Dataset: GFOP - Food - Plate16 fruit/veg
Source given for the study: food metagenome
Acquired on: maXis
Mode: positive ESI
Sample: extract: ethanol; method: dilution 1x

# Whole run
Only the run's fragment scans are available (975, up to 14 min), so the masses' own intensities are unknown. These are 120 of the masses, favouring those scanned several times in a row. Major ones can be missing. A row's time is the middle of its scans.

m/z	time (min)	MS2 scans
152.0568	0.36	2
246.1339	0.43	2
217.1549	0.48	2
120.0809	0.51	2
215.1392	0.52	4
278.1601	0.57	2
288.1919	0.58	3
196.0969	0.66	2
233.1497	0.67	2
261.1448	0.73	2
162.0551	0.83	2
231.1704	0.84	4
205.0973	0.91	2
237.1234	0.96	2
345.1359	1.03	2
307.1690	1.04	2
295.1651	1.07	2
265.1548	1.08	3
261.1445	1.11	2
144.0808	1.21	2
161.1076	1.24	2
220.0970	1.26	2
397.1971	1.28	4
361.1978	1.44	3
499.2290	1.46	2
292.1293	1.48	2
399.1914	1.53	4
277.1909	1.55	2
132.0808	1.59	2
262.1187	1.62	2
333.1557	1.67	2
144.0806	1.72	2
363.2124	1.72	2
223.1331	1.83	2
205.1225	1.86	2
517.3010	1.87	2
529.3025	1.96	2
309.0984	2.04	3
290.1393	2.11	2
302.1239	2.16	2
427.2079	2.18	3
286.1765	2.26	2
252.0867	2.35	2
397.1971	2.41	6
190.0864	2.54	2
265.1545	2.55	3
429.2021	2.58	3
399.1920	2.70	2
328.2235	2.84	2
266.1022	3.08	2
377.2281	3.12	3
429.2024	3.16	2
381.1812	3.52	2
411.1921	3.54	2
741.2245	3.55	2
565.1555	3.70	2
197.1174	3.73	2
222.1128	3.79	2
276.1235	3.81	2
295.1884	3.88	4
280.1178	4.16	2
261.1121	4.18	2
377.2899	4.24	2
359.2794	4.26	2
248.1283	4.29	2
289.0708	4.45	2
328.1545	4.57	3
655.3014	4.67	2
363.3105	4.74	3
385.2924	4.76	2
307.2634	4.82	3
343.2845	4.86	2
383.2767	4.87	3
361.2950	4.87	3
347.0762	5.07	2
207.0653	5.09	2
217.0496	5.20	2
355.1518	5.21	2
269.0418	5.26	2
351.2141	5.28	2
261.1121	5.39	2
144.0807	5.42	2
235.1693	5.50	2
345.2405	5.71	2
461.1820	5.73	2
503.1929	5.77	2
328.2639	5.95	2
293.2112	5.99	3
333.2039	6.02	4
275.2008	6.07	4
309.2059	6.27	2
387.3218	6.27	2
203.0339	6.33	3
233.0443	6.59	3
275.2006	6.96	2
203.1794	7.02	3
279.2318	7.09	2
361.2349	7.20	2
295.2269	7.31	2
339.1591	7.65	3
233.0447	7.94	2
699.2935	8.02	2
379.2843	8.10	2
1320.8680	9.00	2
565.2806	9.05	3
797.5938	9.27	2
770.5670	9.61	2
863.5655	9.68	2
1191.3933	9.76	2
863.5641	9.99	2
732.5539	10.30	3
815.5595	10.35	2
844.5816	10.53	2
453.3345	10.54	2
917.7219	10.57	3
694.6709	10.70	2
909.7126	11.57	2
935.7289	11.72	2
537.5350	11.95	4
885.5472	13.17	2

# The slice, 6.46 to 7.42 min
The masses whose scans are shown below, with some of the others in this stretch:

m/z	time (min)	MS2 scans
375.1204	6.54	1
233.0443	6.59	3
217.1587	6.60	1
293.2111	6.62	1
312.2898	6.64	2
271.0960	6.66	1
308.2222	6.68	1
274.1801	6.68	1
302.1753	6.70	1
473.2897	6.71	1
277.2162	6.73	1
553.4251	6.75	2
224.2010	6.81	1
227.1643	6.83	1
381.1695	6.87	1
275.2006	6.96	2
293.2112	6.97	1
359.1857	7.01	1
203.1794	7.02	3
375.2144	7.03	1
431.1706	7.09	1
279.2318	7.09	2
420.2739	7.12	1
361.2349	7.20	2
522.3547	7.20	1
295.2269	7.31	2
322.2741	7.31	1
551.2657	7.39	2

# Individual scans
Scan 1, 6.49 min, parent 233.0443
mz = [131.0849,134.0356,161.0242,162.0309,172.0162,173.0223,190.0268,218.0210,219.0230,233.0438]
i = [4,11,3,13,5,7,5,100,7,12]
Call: Ion C12H9O5+, likely [M+H]+ of C12H8O5; structure open. (p = 0.97). Class: Coumarins and derivatives.
Candidates for C12H8O5 [M+H]+, with the chance of each: 0.06 8-Hydroxybergapten, COc1c2ccoc2c(O)c2oc(=O)ccc12 | 0.06 5-Hydroxyxanthotoxin, COc1c2occc2c(O)c2ccc(=O)oc12 | 0.03 6-hydroxy-5-methoxyfuro[2,3-h]chromen-2-one, COc1c(O)c2occc2c2oc(=O)ccc12 (in silico) | 0.85 something else

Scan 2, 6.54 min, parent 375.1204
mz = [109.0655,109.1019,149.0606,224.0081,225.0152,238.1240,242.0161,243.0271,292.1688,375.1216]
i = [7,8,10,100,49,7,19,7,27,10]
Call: Ion C21H20NaO5+, likely [M+Na]+ of C21H20O5; structure open. (p = 0.85).
Candidates for C21H20O5 [M+Na]+, with the chance of each: 0.26 Lansiumarin A, C=C(C)C(=O)CCC(C)=CCOc1c2occc2cc2ccc(=O)oc12 | 0.07 CC(C)=CCC(=O)C(C)=CCOc1c2occc2cc2ccc(=O)oc12 (in silico) | 0.03 C=C(C)C1OC1CC(C)=CCOc1c2ccoc2cc2oc(=O)ccc12 | 0.03 CC(C)=CC(=O)CC(C)=CCOc1c2occc2cc2ccc(=O)oc12 (in silico) | 0.61 something else

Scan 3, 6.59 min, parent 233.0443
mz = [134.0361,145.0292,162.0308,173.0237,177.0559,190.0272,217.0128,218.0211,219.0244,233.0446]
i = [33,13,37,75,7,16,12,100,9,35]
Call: Ion C12H9O5+, likely [M+H]+ of C12H8O5; structure open. (p = 0.99). Class: Coumarins and derivatives.
Candidates for C12H8O5 [M+H]+, with the chance of each: 0.06 8-Hydroxybergapten, COc1c2ccoc2c(O)c2oc(=O)ccc12 | 0.06 5-Hydroxyxanthotoxin, COc1c2occc2c(O)c2ccc(=O)oc12 | 0.03 6-hydroxy-5-methoxyfuro[2,3-h]chromen-2-one, COc1c(O)c2occc2c2oc(=O)ccc12 (in silico) | 0.85 something else

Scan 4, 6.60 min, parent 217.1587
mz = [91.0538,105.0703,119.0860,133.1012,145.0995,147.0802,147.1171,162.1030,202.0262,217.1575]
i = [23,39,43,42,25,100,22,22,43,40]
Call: Composition C15H21O+; not identified further. (p = 1.00)

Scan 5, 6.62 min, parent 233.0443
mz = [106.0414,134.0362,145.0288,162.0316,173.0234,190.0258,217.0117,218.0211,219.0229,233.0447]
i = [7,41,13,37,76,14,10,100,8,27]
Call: Ion C12H9O5+, likely [M+H]+ of C12H8O5; structure open. (p = 0.98). Class: Coumarins and derivatives.
Candidates for C12H8O5 [M+H]+, with the chance of each: 0.06 8-Hydroxybergapten, COc1c2ccoc2c(O)c2oc(=O)ccc12 | 0.06 5-Hydroxyxanthotoxin, COc1c2occc2c(O)c2ccc(=O)oc12 | 0.03 6-hydroxy-5-methoxyfuro[2,3-h]chromen-2-one, COc1c(O)c2occc2c2oc(=O)ccc12 (in silico) | 0.85 something else

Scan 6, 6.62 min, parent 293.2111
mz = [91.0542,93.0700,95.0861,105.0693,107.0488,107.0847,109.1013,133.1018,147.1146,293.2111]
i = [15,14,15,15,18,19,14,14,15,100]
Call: Composition C18H29O3+; not identified further. (p = 1.00)

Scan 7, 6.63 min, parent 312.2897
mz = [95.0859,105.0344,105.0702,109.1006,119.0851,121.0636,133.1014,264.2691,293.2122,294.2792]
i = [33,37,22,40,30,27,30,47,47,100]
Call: Mass differences fit H2O to 294.2792. A weak lead: SPB 19:2;O2, C19H37NO2, [M+H]+. (p = 0.52)

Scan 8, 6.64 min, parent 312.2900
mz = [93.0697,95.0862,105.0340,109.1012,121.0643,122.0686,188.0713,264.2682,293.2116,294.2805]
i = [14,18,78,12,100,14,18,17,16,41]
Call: Composition C19H38NO2+; not identified further. (p = 0.99)

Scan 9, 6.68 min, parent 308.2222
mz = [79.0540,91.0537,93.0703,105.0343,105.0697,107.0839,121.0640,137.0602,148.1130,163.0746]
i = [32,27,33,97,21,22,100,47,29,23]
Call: Composition C18H30NO3+; not identified further. (p = 0.97).
Candidates for C18H29NO3 [M+H]+, with the chance of each: 0.08 10-hydroxy-N-[2-(4-hydroxyphenyl)ethyl]decanamide, O=C(CCCCCCCCCO)NCCc1ccc(O)cc1 | 0.03 Dihydrocapsaicin, COc1cc(CNC(=O)CCCCCCC(C)C)ccc1O | 0.89 something else

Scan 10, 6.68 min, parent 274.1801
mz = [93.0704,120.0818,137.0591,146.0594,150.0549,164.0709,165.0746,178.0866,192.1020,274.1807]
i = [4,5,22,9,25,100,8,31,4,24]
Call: Ion C17H24NO2+, likely [M+H]+ of C17H23NO2; structure open. (p = 0.80).
Candidates for C17H23NO2 [M+H]+, with the chance of each: 0.43 4-[[(2E)-3,7-dimethylocta-2,6-dienyl]amino]benzoic acid, CC(C)=CCCC(C)=CCNc1ccc(C(=O)O)cc1 | 0.10 7-Hydroxylbenzastatin J, CC(C)=CCCC(C)=CCc1cc(C(=O)O)ccc1N | 0.04 CCCCCC=CC=CCNc1ccc(C(=O)O)cc1 (in silico) | 0.43 something else

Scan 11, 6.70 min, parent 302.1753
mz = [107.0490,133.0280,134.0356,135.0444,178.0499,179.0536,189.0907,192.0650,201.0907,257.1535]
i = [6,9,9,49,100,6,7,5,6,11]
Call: Ion C18H24NO3+, likely [M+H]+ of C18H23NO3; structure open. (p = 0.98) Class: Prenol lipids.

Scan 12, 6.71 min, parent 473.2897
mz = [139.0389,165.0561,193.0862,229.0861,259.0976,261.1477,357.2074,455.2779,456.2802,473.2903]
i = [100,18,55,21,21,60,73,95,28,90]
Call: Composition C28H41O6+; not identified further. (p = 0.97)

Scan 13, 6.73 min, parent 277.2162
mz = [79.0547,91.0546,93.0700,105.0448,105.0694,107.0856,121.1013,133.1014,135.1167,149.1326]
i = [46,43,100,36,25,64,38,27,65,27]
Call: Composition C18H29O2+; not identified further. (p = 1.00)

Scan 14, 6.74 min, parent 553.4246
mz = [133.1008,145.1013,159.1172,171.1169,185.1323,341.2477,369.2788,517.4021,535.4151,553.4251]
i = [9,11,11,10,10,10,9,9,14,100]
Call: Mass differences fit H2O to 535.4151. Tentative composition C36H57O4+. (p = 0.69)

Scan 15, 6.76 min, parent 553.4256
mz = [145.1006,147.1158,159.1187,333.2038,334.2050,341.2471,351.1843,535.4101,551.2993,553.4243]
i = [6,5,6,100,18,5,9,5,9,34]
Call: Tentative composition C36H57O4+.

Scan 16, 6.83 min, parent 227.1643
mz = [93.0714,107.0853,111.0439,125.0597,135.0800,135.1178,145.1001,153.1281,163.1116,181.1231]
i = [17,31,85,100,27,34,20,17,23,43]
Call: Ion C13H23O3+, likely [M+H]+ of C13H22O3; structure open. (p = 0.96)

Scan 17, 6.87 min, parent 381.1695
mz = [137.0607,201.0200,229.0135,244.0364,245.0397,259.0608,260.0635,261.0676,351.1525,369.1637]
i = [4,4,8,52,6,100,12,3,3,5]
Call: Tentative composition C23H25O5+. (p = 0.66)

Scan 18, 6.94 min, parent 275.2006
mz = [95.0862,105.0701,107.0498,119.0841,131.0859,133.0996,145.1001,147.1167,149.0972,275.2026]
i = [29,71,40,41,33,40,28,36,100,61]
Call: Low-mass fragments fit 147.1167 C11H15+, 131.0859 C10H11+, 105.0701 C8H9+. Formula: undetermined. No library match.

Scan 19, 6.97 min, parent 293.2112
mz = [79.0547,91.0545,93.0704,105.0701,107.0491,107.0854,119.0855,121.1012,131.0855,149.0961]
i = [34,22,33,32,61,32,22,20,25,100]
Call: Ion C18H29O3+, likely [M+H]+ of C18H28O3; structure open. (p = 0.75)

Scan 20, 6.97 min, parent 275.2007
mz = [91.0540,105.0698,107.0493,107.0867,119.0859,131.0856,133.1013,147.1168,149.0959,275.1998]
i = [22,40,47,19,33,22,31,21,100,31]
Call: Appears at about the same time as scan 19, and the two masses fit one molecule, C18H28O3, as [M+H]+ there and [M+H-H2O]+ here. The ion is then C18H27O2+.

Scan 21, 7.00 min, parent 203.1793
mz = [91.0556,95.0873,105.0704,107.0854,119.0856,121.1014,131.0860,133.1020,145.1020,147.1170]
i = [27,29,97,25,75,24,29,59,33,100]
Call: Composition C15H23+; not identified further. (p = 1.00)

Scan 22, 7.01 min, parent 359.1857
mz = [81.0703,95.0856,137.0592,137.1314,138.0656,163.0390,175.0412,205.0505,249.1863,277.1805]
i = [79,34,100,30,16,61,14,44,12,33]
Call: Ion C21H27O5+, likely [M+H]+ of C21H26O5; structure open. (p = 0.83)

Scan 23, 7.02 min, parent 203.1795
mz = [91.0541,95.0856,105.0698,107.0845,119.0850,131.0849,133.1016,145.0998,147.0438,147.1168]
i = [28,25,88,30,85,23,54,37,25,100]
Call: Composition C15H23+; not identified further. (p = 1.00)

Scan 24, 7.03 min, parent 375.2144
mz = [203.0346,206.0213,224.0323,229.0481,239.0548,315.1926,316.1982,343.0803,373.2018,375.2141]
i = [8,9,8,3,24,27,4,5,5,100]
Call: Mass differences fit C2H4O2 to 315.1926. Tentative composition C20H32NaO5+.

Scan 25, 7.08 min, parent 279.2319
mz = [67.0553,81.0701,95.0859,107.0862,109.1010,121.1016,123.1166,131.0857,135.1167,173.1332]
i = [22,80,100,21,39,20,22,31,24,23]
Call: Probably FA 18:3, C18H30O2, as [M+H]+. (p = 0.81)

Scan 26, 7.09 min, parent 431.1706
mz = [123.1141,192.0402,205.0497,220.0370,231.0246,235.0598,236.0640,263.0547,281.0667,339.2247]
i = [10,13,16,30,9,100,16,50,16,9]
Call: Tentative composition C23H27O8+. (p = 0.54)

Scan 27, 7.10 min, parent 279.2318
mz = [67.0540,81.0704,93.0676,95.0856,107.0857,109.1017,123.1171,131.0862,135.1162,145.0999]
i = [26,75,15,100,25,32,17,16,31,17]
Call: Probably FA 18:3, C18H30O2, as [M+H]+. (p = 0.80)

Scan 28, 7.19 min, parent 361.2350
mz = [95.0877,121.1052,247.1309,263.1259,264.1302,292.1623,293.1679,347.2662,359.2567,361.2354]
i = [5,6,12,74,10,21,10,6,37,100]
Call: Tentative composition C20H34NaO4+. (p = 0.72)

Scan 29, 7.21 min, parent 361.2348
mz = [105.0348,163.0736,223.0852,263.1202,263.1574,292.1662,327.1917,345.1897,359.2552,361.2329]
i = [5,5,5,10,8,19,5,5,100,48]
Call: Tentative composition C20H34NaO4+. A better scan would help confirm this. Much of the strong signal is not assigned to this ion.

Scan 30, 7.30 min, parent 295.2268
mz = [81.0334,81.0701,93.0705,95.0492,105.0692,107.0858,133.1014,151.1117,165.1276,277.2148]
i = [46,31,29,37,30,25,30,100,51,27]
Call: Probably FA 18:3;O, C18H30O3, as [M+H]+. (p = 0.70)

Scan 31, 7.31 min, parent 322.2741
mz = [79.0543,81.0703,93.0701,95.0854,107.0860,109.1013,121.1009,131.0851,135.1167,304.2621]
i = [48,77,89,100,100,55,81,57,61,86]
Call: Composition C20H36NO2+; not identified further. (p = 1.00)

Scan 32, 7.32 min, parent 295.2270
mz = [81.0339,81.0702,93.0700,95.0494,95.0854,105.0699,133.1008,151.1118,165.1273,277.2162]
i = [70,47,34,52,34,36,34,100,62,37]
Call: Mass differences fit H2O to 277.2162. Probably FA 18:3;O, C18H30O3, as [M+H]+. (p = 0.70)

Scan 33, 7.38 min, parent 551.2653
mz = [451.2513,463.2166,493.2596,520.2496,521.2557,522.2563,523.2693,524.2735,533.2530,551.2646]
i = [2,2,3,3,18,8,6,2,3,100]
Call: Mass differences fit CO to 523.2693, CH2O to 521.2557. Formula: undetermined. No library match.

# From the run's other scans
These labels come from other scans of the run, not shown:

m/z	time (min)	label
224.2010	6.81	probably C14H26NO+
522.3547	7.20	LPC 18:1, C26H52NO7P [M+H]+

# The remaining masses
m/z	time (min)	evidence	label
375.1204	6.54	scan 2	probably C21H20O5 [M+Na]+
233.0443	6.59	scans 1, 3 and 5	probably C12H8O5 [M+H]+
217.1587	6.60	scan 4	C15H21O+
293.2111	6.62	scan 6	C18H29O3+
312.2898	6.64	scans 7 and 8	tentatively SPB 19:2;O2, C19H37NO2 [M+H]+
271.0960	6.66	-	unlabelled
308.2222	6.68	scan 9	C18H30NO3+
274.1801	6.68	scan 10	probably C17H23NO2 [M+H]+
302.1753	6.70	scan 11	probably C18H23NO3 [M+H]+
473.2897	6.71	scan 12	C28H41O6+
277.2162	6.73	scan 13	C18H29O2+
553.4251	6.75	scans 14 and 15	tentatively C36H57O4+
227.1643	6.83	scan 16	probably C13H22O3 [M+H]+
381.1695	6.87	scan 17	tentatively C23H25O5+
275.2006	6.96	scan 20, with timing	probably [M+H-H2O]+ of the molecule that gives 293.2112 (C18H28O3)
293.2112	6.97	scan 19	probably C18H28O3 [M+H]+
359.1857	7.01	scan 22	probably C21H26O5 [M+H]+
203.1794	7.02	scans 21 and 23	C15H23+
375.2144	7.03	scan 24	tentatively C20H32NaO5+
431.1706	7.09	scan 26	tentatively C23H27O8+
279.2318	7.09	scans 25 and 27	likely FA 18:3, C18H30O2 [M+H]+
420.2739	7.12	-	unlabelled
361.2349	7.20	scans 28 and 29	tentatively C20H34NaO4+
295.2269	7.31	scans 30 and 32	likely FA 18:3;O, C18H30O3 [M+H]+
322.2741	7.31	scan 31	C20H36NO2+
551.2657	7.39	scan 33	unlabelled

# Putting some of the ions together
- At 6.97 min, 2 masses probably come from one molecule, C18H28O3: 293.2112 [M+H]+ and 275.2006 [M+H-H2O]+.